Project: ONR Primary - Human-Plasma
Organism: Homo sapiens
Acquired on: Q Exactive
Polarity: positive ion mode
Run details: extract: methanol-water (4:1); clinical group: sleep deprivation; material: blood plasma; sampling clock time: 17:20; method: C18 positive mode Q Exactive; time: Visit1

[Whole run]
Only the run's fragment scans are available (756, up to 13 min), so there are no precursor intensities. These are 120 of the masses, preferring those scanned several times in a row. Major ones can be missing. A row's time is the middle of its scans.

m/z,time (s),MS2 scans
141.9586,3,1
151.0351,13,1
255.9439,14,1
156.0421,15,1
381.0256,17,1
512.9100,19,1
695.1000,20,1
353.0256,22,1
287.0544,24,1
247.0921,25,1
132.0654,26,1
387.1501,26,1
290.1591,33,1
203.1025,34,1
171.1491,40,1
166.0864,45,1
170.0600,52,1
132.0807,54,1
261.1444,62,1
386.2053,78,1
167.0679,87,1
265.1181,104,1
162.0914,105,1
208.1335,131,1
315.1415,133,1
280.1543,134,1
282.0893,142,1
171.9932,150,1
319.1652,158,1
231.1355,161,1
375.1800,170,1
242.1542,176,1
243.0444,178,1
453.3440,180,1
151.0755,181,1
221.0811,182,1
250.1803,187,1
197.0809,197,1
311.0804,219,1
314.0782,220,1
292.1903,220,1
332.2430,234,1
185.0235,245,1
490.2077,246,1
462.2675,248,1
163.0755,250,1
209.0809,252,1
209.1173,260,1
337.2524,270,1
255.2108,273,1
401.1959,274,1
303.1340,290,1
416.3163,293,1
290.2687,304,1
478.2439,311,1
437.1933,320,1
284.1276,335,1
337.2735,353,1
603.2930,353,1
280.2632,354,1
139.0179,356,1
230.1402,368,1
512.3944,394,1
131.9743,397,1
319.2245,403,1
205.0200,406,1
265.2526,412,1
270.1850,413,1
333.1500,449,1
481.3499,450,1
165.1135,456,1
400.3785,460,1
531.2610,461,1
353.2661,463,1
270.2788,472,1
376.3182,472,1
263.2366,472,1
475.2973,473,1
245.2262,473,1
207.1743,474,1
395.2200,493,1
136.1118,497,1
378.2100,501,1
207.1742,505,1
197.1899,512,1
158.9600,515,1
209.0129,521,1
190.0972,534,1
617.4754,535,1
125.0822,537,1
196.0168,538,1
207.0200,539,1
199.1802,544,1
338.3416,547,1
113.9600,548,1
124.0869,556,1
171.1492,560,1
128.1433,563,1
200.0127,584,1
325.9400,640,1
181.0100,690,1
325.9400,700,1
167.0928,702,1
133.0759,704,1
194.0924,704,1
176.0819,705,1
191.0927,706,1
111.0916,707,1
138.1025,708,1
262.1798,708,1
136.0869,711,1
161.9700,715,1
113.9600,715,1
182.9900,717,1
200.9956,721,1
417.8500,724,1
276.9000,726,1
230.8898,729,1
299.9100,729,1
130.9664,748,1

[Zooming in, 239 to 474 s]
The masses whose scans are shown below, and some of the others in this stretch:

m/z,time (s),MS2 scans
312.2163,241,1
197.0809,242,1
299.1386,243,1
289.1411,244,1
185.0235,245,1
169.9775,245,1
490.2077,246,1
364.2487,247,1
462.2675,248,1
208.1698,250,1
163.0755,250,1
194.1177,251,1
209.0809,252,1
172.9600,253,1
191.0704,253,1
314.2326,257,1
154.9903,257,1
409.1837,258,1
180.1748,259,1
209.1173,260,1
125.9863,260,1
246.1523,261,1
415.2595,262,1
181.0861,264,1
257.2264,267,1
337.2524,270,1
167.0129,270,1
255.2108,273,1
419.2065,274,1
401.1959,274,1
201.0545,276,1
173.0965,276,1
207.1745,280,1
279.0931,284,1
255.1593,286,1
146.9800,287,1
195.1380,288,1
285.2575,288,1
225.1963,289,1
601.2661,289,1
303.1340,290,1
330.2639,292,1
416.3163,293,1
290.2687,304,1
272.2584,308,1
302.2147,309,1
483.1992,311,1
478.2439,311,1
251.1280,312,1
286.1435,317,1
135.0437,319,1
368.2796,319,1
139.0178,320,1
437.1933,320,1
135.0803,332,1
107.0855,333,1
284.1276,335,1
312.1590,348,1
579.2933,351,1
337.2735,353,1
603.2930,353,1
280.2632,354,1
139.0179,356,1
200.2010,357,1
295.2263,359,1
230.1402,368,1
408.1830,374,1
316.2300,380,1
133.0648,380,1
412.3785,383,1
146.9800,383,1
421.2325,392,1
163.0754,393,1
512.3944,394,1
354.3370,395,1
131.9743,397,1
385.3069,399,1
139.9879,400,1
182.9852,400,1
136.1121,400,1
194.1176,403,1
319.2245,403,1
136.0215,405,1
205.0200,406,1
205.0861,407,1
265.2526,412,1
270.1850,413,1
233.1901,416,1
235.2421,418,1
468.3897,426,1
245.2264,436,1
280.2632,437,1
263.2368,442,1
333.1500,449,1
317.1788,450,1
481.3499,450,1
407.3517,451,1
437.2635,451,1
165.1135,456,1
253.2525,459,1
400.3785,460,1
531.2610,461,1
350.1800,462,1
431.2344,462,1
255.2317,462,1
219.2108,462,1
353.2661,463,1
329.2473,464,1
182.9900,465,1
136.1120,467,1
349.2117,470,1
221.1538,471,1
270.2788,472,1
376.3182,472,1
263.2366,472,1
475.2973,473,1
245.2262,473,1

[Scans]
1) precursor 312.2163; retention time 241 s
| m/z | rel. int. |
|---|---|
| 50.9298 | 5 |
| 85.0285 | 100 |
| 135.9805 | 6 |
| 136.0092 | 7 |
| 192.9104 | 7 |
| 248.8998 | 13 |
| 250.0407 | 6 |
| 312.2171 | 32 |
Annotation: Ion formula probably C17H30NO4+.
Peak assignments:
312.2171 = precursor
85.0285 = C4H5O2+

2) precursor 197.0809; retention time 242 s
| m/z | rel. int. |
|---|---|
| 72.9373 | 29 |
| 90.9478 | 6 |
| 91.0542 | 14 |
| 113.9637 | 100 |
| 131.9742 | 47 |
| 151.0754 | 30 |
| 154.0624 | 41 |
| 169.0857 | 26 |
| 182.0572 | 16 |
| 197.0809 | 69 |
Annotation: C10H13O4+; most likely C10H12O4 as [M+H]+. No structure assigned.

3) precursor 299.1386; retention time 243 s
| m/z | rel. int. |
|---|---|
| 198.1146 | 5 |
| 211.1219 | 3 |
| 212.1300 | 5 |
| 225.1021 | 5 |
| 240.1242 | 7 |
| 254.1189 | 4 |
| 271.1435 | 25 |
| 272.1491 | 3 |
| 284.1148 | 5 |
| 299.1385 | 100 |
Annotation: C17H19N2O3+; most likely C17H18N2O3 as [M+H]+. No structure assigned. This scan alone may not settle the call.
Peak assignments:
299.1385 = precursor
284.1148 = C16H16N2O3+•
271.1435 = C16H19N2O2+ (loss of CO)
225.1021 = C14H13N2O+ (loss of C3H6O2)
212.1300 = C14H16N2+•
198.1146 = C13H14N2+•

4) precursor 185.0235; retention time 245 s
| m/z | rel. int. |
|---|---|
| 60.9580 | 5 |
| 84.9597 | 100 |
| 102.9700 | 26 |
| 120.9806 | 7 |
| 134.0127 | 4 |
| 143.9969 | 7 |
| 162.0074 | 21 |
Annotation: Likely calcium adduct ion: CaC5H9N2O3+.

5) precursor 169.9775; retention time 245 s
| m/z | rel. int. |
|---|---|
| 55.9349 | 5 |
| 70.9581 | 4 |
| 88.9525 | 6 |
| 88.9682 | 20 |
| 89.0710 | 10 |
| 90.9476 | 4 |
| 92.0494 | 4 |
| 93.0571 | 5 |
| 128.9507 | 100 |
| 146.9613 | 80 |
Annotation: Likely inorganic or metal-containing ion.

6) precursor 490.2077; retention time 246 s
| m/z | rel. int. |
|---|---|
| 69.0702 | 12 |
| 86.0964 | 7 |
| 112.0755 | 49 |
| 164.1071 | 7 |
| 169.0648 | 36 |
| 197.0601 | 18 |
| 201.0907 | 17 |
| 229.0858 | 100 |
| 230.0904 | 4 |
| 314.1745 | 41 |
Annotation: C25H32NO9+; most likely C25H31NO9 as [M+H]+. No structure assigned.
Peak assignments:
314.1745 = C19H24NO3+
229.0858 = C14H13O3+
201.0907 = C13H13O2+
197.0601 = C13H9O2+
169.0648 = C12H9O+
164.1071 = C10H14NO+
112.0755 = C6H10NO+
86.0964 = C5H12N+
69.0702 = C5H9+
Ranked candidates for C25H31NO9 [M+H]+:
COc1cc(C=CC=CC=CC(=O)N2CCCCC2)ccc1OC1OC(C(=O)O)C(O)C(O)C1O (in silico) 0.15
something else 0.85

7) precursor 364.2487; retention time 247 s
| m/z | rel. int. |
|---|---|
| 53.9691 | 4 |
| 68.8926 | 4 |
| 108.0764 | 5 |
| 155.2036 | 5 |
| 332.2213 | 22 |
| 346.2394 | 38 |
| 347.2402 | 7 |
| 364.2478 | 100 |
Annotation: Ion formula probably C21H34NO4+. This scan alone may not settle the call.

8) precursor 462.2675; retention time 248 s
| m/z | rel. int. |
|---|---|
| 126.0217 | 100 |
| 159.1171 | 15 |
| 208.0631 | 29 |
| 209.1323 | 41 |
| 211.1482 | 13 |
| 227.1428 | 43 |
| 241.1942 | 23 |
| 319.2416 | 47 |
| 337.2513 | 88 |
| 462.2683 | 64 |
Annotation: Ion formula probably C26H40NO4S+.
Peak assignments:
462.2683 = precursor
337.2513 = C24H33O+
319.2416 = C24H31+
241.1942 = C18H25+
227.1428 = C16H19O+
211.1482 = C16H19+
209.1323 = C16H17+
208.0631 = C7H14NO4S+
159.1171 = C12H15+
126.0217 = C2H8NO3S+

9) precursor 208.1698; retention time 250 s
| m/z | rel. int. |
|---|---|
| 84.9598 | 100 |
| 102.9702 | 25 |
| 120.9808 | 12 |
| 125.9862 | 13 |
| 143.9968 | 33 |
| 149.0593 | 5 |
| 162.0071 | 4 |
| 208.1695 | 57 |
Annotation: Ion formula probably C13H22NO+. This scan alone may not settle the call. Some main peaks are unassigned, so the spectrum may be mixed.

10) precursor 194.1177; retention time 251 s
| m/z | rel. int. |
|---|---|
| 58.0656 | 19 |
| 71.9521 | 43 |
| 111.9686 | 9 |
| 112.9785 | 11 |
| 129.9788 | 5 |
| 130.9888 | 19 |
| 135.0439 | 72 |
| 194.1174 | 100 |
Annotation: C11H16NO2+; most likely C11H16NO2 as [M]+. No structure assigned.
Peak assignments:
194.1174 = precursor
135.0439 = C8H7O2+ (loss of C3H9N)
58.0656 = C3H8N+
Ranked candidates for C11H16NO2 [M]+:
(4-carboxyphenyl)methyl-trimethylazanium, C[N+](C)(C)Cc1ccc(C(=O)O)cc1 0.48
(3-carboxyphenyl)methyl-trimethylazanium, C[N+](C)(C)Cc1cccc(C(=O)O)c1 0.03
something else 0.49

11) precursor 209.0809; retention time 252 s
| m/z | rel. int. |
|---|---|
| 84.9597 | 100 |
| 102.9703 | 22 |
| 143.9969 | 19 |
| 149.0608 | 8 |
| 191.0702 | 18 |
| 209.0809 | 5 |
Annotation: Composition C11H13O4+; not identified further. This scan alone may not settle the call. Some main peaks are unassigned, so the spectrum may be mixed.

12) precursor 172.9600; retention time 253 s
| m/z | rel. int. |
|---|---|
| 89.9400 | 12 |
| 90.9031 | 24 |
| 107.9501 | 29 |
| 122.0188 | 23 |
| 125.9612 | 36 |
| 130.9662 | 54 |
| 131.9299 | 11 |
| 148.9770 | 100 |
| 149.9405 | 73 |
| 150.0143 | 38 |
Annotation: Likely inorganic or metal-containing ion.

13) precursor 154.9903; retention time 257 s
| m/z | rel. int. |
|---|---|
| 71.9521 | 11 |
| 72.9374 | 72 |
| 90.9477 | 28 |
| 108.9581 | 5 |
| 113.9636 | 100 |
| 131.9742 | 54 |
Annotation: Likely inorganic or metal-containing ion.

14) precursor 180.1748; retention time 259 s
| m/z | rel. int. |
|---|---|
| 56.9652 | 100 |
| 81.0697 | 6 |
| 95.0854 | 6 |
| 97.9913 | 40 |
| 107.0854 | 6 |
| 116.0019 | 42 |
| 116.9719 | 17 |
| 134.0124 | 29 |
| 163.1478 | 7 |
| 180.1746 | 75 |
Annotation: Composition C12H22N+; not identified further. Possibly formed in the source. Some main peaks are unassigned, so the spectrum may be mixed.

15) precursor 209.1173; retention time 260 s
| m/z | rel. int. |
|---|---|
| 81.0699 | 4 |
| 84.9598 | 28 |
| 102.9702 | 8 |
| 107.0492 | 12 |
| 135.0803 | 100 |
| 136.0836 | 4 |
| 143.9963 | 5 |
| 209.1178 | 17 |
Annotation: Composition C12H17O3+; not identified further. This scan alone may not settle the call.
Peak assignments:
209.1178 = precursor
135.0803 = C9H11O+ (loss of C3H6O2)
107.0492 = C7H7O+
81.0699 = C6H9+

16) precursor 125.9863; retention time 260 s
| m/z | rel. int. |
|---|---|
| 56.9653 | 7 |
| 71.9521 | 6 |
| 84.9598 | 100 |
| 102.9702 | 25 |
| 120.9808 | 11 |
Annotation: Likely calcium adduct ion: CaC3H4NO2+.

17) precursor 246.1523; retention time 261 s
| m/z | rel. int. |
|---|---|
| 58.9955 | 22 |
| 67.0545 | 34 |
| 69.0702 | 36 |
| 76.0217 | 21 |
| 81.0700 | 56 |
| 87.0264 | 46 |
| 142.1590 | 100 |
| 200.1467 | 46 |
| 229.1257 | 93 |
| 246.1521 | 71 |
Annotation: [M+H]+ of C12H23NO2S, probably 2-octyl-1,3-thiazolidine-4-carboxylic acid, CCCCCCCCC1NC(C(=O)O)CS1.
Peak assignments:
246.1521 = precursor
229.1257 = C12H21O2S+ (loss of NH3)
200.1467 = C11H22NS+ (loss of CH2O2)
142.1590 = C9H20N+
87.0264 = C4H7S+
81.0700 = C6H9+
76.0217 = C2H6NS+
69.0702 = C5H9+
67.0545 = C5H7+
58.9955 = C2H3S+
Ranked candidates for C12H23NO2S [M+H]+:
2-octyl-1,3-thiazolidine-4-carboxylic acid, CCCCCCCCC1NC(C(=O)O)CS1 0.70
something else 0.30

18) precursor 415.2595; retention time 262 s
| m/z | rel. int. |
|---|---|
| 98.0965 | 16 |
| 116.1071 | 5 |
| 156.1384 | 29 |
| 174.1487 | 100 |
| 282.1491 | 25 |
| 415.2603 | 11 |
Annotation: Ion formula probably C24H35N2O4+. This scan alone may not settle the call.
Peak assignments:
415.2603 = precursor
282.1491 = C18H20NO2+
174.1487 = C9H20NO2+
156.1384 = C9H18NO+
116.1071 = C6H14NO+
98.0965 = C6H12N+

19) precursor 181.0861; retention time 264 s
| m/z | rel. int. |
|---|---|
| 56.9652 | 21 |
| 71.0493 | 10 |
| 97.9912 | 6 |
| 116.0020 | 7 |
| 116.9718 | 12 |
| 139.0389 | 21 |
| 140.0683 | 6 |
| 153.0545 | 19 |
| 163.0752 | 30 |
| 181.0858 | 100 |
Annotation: C10H13O3+; most likely C10H12O3 as [M+H]+. No structure assigned.
Peak assignments:
181.0858 = precursor
163.0752 = C10H11O2+ (loss of H2O)
153.0545 = C8H9O3+ (loss of C2H4)
139.0389 = C7H7O3+ (loss of C3H6)
71.0493 = C4H7O+
Ranked candidates for C10H12O3 [M+H]+:
1-(2,4-Dihydroxyphenyl)-1-butanone, CCCC(=O)c1ccc(O)cc1O 0.07
4-hydroxy-6-[(E)-pent-1-enyl]pyran-2-one, CCCC=Cc1cc(O)cc(=O)o1 0.05
something else 0.88

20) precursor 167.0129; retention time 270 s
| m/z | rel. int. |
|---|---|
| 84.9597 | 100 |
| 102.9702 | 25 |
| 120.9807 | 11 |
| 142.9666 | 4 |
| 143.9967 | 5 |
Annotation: Likely calcium adduct ion: CaC5H7N2O2+.

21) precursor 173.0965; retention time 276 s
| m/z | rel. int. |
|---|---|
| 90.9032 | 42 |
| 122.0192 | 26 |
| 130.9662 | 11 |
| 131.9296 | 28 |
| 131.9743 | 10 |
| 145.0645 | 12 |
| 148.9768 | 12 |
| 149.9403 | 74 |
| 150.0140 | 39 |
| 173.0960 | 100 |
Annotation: Composition C12H13O+; not identified further. This scan alone may not settle the call. Some main peaks are unassigned, so the spectrum may be mixed.

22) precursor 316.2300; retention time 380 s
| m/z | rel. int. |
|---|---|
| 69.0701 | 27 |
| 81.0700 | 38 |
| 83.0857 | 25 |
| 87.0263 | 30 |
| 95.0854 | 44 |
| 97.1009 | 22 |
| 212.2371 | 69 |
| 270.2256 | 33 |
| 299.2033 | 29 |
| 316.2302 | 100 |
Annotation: C17H34NO2S+; most likely C17H33NO2S as [M+H]+. No structure assigned.
Peak assignments:
316.2302 = precursor
299.2033 = C17H31O2S+ (loss of NH3)
270.2256 = C16H32NS+ (loss of CH2O2)
212.2371 = C14H30N+
97.1009 = C7H13+
95.0854 = C7H11+
87.0263 = C4H7S+
83.0857 = C6H11+
81.0700 = C6H9+
69.0701 = C5H9+
Ranked candidates for C17H33NO2S [M+H]+:
2-tridecyl-1,3-thiazolidine-4-carboxylic acid, CCCCCCCCCCCCCC1NC(C(=O)O)CS1 0.42
something else 0.58

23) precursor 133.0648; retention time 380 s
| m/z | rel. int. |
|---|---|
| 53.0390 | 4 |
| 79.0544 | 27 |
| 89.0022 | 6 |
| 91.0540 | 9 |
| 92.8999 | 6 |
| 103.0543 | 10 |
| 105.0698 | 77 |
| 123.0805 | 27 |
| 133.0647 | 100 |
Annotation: Composition C9H9O+; not identified further.
Peak assignments:
133.0647 = precursor
105.0698 = C8H9+ (loss of CO)
103.0543 = C8H7+ (loss of CH2O)
91.0540 = C7H7+ (loss of C2H2O)
79.0544 = C6H7+ (loss of C3H2O)
53.0390 = C4H5+ (loss of C5H4O)

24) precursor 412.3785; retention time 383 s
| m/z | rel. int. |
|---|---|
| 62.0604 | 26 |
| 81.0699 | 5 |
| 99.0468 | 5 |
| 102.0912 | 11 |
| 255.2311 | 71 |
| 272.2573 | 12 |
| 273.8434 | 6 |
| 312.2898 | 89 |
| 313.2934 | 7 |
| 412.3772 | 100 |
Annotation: C25H50NO3+; most likely C25H49NO3 as [M+H]+. No structure assigned. Class: Fatty Acyls.
Peak assignments:
412.3772 = precursor
312.2898 = C19H38NO2+
255.2311 = C16H31O2+
102.0912 = C5H12NO+
81.0699 = C6H9+
62.0604 = C2H8NO+
Ranked candidates for C25H49NO3 [M+H]+:
CCCCCCCCCCCCCC(=O)OCCN1C(C)(C)CC(O)CC1(C)C (in silico) 0.18
something else 0.82

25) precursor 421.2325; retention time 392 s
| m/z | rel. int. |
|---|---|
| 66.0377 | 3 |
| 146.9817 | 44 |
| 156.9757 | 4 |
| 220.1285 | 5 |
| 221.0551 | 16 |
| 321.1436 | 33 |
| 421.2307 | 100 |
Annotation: C18H39NaO7P+; most likely C18H39O7P as [M+Na]+. No structure assigned.
Peak assignments:
421.2307 = precursor
321.1436 = C12H27NaO6P+
221.0551 = C6H15NaO5P+
146.9817 = C2H5NaO4P+
Ranked candidates for C18H39O7P [M+Na]+:
Tri(butoxyethyl)phosphate, CCCCOCCOP(=O)(OCCOCCCC)OCCOCCCC 0.17
something else 0.83

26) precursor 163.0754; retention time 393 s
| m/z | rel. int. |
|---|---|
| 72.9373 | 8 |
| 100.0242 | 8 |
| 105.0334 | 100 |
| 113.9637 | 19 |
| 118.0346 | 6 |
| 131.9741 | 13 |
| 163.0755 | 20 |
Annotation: Composition C10H11O2+; not identified further.
Peak assignments:
163.0755 = precursor
105.0334 = C7H5O+ (loss of C3H6O)

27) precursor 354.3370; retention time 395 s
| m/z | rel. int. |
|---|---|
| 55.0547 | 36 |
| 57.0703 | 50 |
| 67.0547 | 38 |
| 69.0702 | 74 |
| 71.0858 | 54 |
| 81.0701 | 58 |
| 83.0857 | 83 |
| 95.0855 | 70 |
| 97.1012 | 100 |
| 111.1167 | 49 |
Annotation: Composition C22H44NO2+; not identified further.
Peak assignments:
111.1167 = C8H15+
97.1012 = C7H13+
95.0855 = C7H11+
83.0857 = C6H11+
81.0701 = C6H9+
71.0858 = C5H11+
69.0702 = C5H9+
67.0547 = C5H7+
57.0703 = C4H9+
55.0547 = C4H7+

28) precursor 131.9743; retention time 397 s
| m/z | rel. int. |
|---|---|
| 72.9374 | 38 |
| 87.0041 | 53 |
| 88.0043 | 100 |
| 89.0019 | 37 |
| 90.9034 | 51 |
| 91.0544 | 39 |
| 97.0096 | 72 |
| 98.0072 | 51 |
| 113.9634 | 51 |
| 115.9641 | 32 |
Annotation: Likely iron adduct ion: FeC2H6NO2+. This scan alone may not settle the call.

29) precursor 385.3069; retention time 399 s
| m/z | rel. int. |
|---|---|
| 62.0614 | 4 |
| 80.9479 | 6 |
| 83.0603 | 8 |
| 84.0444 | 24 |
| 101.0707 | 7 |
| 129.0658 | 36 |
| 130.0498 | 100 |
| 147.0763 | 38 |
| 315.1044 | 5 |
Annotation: Neutral formula C21H40N2O4 ([M+H]+); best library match Gln-C16:0, SMILES CCCCCCCCCCCCCCCC(=O)NC(CCC(N)=O)C(=O)O. Branching and double-bond position are not determined by this spectrum.
Peak assignments:
147.0763 = C5H11N2O3+
130.0498 = C5H8NO3+
129.0658 = C5H9N2O2+
101.0707 = C4H9N2O+
84.0444 = C4H6NO+
83.0603 = C4H7N2+

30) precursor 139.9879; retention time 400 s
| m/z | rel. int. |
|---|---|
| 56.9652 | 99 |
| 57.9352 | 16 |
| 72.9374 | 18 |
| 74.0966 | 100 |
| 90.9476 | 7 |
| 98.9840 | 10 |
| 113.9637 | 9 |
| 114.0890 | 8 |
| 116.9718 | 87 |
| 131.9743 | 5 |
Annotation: Likely inorganic or metal-containing ion.

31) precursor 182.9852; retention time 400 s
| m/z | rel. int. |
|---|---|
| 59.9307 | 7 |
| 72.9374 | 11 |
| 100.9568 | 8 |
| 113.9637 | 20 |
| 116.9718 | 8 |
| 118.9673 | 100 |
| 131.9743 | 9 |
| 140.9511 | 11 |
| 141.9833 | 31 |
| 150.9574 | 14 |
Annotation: Likely inorganic or metal-containing ion.

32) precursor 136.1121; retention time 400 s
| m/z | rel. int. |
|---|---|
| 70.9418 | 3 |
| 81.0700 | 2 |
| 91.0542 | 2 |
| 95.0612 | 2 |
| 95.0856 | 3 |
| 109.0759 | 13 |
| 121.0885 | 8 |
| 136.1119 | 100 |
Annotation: Composition C9H14N+; not identified further.

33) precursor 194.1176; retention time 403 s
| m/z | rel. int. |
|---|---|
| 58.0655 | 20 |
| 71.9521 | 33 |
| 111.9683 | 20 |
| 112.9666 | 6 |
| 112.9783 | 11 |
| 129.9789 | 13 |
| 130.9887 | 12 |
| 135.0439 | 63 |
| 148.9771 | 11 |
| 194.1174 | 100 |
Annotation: [M]+ of C11H16NO2; best candidate, uncertain: (4-carboxyphenyl)methyl-trimethylazanium, C[N+](C)(C)Cc1ccc(C(=O)O)cc1.

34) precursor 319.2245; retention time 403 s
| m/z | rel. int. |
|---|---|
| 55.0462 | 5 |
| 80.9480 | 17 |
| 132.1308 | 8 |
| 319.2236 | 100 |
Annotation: Composition C18H32NaO3+; not identified further. This ion alone may not settle the call.

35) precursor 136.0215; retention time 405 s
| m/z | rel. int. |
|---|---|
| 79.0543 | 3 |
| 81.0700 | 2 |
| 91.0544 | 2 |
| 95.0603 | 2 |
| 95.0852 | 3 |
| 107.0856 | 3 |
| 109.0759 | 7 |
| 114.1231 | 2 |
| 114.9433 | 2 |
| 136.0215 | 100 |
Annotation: Likely inorganic or metal-containing ion. This scan alone may not settle the call.

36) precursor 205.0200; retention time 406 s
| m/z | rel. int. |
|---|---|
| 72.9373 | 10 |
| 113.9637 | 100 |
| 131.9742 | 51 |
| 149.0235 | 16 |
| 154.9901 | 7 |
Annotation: Likely inorganic or metal-containing ion.

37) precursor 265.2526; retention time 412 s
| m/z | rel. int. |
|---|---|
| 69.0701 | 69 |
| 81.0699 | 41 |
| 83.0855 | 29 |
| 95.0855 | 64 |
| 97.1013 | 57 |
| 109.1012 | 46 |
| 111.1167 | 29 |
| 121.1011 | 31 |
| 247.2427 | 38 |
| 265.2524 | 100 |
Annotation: Lipid FA 18:1 (C18H34O2, [M+H-H2O]+), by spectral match.
Peak assignments:
265.2524 = precursor
247.2427 = C18H31+ (loss of H2O)
121.1011 = C9H13+
111.1167 = C8H15+
109.1012 = C8H13+
97.1013 = C7H13+
95.0855 = C7H11+
83.0855 = C6H11+
81.0699 = C6H9+
69.0701 = C5H9+

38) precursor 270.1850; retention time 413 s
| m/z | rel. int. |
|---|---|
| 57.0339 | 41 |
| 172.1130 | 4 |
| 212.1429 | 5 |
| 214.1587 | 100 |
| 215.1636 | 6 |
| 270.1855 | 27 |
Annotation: C18H24NO+; most likely C18H23NO as [M+H]+. No structure assigned.
Peak assignments:
270.1855 = precursor
214.1587 = C15H20N+ (loss of C3H4O)
212.1429 = C15H18N+ (loss of C3H6O)
57.0339 = C3H5O+

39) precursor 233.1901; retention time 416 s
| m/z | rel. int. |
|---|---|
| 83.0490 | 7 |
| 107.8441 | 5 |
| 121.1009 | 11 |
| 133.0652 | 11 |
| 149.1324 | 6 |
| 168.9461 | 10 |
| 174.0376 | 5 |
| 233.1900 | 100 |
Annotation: Composition C16H25O+; not identified further.
Peak assignments:
233.1900 = precursor
149.1324 = C11H17+ (loss of C5H8O)
133.0652 = C9H9O+
121.1009 = C9H13+
83.0490 = C5H7O+

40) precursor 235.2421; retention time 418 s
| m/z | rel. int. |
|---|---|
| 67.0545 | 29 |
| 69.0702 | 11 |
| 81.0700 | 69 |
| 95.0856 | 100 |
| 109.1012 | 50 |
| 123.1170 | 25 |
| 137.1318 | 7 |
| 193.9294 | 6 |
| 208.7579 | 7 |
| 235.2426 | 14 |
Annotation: Composition C17H31+; not identified further.
Peak assignments:
235.2426 = precursor
137.1318 = C10H17+ (loss of C7H14)
123.1170 = C9H15+
109.1012 = C8H13+
95.0856 = C7H11+
81.0700 = C6H9+
69.0702 = C5H9+
67.0545 = C5H7+
Ranked candidates:
heptadeca-8,10-dien-7-ol, CCCCCCC=CC=CC(O)CCCCCC as [M+H-H2O]+ 0.14
heptadeca-9,11-dien-8-ol, CCCCCC=CC=CC(O)CCCCCCC as [M+H-H2O]+ 0.14
heptadeca-7,9-dien-6-ol, CCCCCCCC=CC=CC(O)CCCCC as [M+H-H2O]+ 0.13
3Z,6Z,9Z-Heptadecatriene, CCC=CCC=CCC=CCCCCCCC as [M+H]+ 0.08
something else 0.51

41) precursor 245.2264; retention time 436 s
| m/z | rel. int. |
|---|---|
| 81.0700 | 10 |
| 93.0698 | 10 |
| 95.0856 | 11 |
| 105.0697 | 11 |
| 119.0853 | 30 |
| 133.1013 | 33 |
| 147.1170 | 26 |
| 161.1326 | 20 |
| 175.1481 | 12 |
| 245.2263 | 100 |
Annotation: Composition C18H29+; not identified further.
Peak assignments:
245.2263 = precursor
175.1481 = C13H19+ (loss of C5H10)
161.1326 = C12H17+ (loss of C6H12)
147.1170 = C11H15+ (loss of C7H14)
133.1013 = C10H13+
119.0853 = C9H11+
105.0697 = C8H9+
95.0856 = C7H11+
93.0698 = C7H9+
81.0700 = C6H9+

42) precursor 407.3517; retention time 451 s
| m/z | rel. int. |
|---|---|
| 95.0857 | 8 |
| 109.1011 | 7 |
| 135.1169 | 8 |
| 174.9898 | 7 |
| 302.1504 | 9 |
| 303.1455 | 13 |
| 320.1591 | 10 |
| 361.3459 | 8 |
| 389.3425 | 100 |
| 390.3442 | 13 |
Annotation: C26H47O3+; most likely C26H46O3 as [M+H]+. No structure assigned.
Peak assignments:
389.3425 = C26H45O2+ (loss of H2O)
361.3459 = C25H45O+ (loss of CH2O2)
135.1169 = C10H15+
109.1011 = C8H13+
95.0857 = C7H11+
Ranked candidates for C26H46O3 [M+H]+:
15-(3,4-dimethyl-5-pentylfuran-2-yl)-pentadecanoic acid, CCCCCc1oc(CCCCCCCCCCCCCCC(=O)O)c(C)c1C 0.27
13-(5-nonylfuran-2-yl)tridecanoic acid, CCCCCCCCCc1ccc(CCCCCCCCCCCCC(=O)O)o1 0.10
15-(5-hexyl-4-methylfuran-2-yl)pentadecanoic acid, CCCCCCc1oc(CCCCCCCCCCCCCCC(=O)O)cc1C 0.06
CCCCCCCc1oc(CCCCCCCCCCCCC(=O)O)c(C)c1C (in silico) 0.03
something else 0.54

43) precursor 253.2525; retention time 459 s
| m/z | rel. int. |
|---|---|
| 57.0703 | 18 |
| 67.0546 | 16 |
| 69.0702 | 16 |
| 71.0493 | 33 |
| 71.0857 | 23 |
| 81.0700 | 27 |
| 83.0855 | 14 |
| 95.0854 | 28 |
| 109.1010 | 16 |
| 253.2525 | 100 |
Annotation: Composition C17H33O+; not identified further.
Peak assignments:
253.2525 = precursor
109.1010 = C8H13+
95.0854 = C7H11+
83.0855 = C6H11+
81.0700 = C6H9+
71.0857 = C5H11+
71.0493 = C4H7O+
69.0702 = C5H9+
67.0546 = C5H7+
57.0703 = C4H9+

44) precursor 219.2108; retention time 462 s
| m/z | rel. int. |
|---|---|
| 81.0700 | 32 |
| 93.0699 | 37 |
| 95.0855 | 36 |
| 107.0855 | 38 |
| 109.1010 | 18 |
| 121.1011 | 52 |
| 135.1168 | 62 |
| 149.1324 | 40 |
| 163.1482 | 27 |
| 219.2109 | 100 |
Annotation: Composition C16H27+; not identified further.
Peak assignments:
219.2109 = precursor
163.1482 = C12H19+ (loss of C4H8)
149.1324 = C11H17+ (loss of C5H10)
135.1168 = C10H15+ (loss of C6H12)
121.1011 = C9H13+ (loss of C7H14)
109.1010 = C8H13+
107.0855 = C8H11+
95.0855 = C7H11+
93.0699 = C7H9+
81.0700 = C6H9+

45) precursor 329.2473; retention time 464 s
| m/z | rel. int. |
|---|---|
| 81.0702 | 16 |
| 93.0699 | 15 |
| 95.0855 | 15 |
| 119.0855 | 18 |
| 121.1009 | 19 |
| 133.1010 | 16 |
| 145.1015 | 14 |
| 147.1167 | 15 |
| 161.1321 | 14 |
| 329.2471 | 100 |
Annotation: Composition C22H33O2+; not identified further.
Peak assignments:
329.2471 = precursor
161.1321 = C12H17+
147.1167 = C11H15+
145.1015 = C11H13+
133.1010 = C10H13+
121.1009 = C9H13+
119.0855 = C9H11+
95.0855 = C7H11+
93.0699 = C7H9+
81.0702 = C6H9+

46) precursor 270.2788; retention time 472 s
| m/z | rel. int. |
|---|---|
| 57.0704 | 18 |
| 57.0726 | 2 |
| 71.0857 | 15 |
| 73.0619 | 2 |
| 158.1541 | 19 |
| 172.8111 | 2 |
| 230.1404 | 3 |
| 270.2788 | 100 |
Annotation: C17H36NO+; most likely C17H35NO as [M+H]+. No structure assigned.
Peak assignments:
270.2788 = precursor
158.1541 = C9H20NO+
71.0857 = C5H11+
57.0704 = C4H9+
Ranked candidates for C17H35NO [M+H]+:
N,N-bis(2-ethylhexyl)formamide, CCCCC(CC)CN(C=O)CC(CC)CCCC 0.28
N,N-dioctylformamide, CCCCCCCCN(C=O)CCCCCCCC 0.06
N-octylnonanamide, CCCCCCCCNC(=O)CCCCCCCC 0.04
something else 0.62

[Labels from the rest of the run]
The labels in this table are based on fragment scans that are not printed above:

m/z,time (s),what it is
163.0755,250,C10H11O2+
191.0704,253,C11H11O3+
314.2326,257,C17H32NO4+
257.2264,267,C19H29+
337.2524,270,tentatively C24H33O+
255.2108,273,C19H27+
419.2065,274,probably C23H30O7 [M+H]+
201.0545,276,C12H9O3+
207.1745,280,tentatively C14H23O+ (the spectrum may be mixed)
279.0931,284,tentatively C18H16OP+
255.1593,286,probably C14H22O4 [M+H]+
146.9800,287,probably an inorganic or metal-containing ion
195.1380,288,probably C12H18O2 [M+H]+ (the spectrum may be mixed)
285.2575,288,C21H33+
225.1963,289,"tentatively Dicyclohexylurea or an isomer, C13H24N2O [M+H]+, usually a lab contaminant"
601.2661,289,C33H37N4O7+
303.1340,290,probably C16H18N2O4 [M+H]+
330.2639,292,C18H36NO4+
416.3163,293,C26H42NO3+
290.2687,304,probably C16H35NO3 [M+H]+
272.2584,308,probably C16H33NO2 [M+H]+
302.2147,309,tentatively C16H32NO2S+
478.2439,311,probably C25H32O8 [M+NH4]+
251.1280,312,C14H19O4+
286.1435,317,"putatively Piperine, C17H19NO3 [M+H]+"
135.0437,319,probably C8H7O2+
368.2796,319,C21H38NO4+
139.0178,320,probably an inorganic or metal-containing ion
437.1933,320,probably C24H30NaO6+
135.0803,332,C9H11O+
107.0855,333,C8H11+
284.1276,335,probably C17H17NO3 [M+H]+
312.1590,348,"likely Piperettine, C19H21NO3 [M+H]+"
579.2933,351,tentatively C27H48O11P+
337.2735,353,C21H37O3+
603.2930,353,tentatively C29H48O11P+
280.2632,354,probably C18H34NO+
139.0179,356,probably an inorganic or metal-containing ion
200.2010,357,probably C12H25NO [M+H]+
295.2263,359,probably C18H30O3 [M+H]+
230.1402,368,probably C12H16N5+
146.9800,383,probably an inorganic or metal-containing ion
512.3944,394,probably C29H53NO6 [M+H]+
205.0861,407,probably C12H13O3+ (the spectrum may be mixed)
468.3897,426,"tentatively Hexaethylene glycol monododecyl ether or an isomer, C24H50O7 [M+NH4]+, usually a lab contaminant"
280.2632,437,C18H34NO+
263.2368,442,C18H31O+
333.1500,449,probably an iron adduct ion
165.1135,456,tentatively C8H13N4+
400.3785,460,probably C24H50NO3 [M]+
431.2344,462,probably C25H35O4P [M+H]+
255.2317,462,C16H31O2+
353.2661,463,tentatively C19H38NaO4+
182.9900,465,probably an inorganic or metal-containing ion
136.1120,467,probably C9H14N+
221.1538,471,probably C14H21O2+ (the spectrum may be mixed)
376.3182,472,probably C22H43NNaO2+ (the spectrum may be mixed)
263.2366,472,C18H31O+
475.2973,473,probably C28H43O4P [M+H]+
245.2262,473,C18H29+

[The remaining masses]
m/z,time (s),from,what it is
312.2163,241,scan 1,tentatively C17H30NO4+
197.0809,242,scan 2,probably C10H12O4 [M+H]+
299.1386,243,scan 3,probably C17H18N2O3 [M+H]+
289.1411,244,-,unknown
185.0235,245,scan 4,probably a calcium adduct ion
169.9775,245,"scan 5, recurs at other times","probably an inorganic or metal-containing ion (perhaps background, or a peak's tail)"
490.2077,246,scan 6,probably C25H31NO9 [M+H]+
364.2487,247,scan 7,tentatively C21H34NO4+
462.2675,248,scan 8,tentatively C26H40NO4S+
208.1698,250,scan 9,tentatively C13H22NO+ (the spectrum may be mixed)
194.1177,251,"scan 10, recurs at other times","probably C11H16NO2 [M]+ (perhaps background, or a peak's tail)"
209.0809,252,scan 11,probably C11H13O4+ (the spectrum may be mixed)
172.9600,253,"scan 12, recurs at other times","probably an inorganic or metal-containing ion (perhaps background, or a peak's tail)"
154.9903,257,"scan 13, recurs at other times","probably an inorganic or metal-containing ion (perhaps background, or a peak's tail)"
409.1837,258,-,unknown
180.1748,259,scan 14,probably C12H22N+ (the spectrum may be mixed)
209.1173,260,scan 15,probably C12H17O3+
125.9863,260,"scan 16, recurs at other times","probably a calcium adduct ion (perhaps background, or a peak's tail)"
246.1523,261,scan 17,"likely 2-octyl-1,3-thiazolidine-4-carboxylic acid, C12H23NO2S [M+H]+"
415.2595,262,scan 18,tentatively C24H35N2O4+
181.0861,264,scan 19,probably C10H12O3 [M+H]+
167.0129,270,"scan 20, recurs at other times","probably a calcium adduct ion (perhaps background, or a peak's tail)"
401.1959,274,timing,probably [M+H-H2O]+ of the molecule that gives 419.2065 (C23H30O7)
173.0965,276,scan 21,probably C12H13O+ (the spectrum may be mixed)
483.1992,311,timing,probably [M+Na]+ of the molecule that gives 478.2439 (C25H32O8)
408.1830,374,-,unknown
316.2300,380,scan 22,probably C17H33NO2S [M+H]+
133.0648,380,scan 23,C9H9O+
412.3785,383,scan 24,probably C25H49NO3 [M+H]+
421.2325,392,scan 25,probably C18H39O7P [M+Na]+
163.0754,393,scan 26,C10H11O2+
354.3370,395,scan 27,C22H44NO2+
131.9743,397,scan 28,probably an iron adduct ion
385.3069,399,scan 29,"putatively Gln-C16:0 or an isomer, C21H40N2O4 [M+H]+"
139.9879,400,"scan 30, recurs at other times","probably an inorganic or metal-containing ion (perhaps background, or a peak's tail)"
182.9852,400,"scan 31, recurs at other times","probably an inorganic or metal-containing ion (perhaps background, or a peak's tail)"
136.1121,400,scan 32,probably C9H14N+
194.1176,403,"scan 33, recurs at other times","tentatively (4-carboxyphenyl)methyl-trimethylazanium, C11H16NO2 [M]+, usually a lab contaminant (perhaps background, or a peak's tail)"
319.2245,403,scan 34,probably C18H32NaO3+
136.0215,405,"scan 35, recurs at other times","probably an inorganic or metal-containing ion (perhaps background, or a peak's tail)"
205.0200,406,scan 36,probably an inorganic or metal-containing ion
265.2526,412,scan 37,"putatively FA 18:1, C18H34O2 [M+H-H2O]+"
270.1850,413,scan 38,probably C18H23NO [M+H]+
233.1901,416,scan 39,C16H25O+
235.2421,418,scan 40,C17H31+
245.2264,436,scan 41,C18H29+
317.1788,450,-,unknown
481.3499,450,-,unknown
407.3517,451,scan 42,probably C26H46O3 [M+H]+
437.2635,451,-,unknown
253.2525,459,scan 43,C17H33O+
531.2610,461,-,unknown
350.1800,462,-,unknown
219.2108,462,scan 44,C16H27+
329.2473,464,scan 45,C22H33O2+
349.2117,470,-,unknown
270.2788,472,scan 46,probably C17H35NO [M+H]+

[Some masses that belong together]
- At 274 s, 2 masses probably come from one molecule, C23H30O7: 419.2065 [M+H]+ and 401.1959 [M+H-H2O]+.
- At 311 s, 2 masses probably come from one molecule, C25H32O8: 478.2439 [M+NH4]+ and 483.1992 [M+Na]+.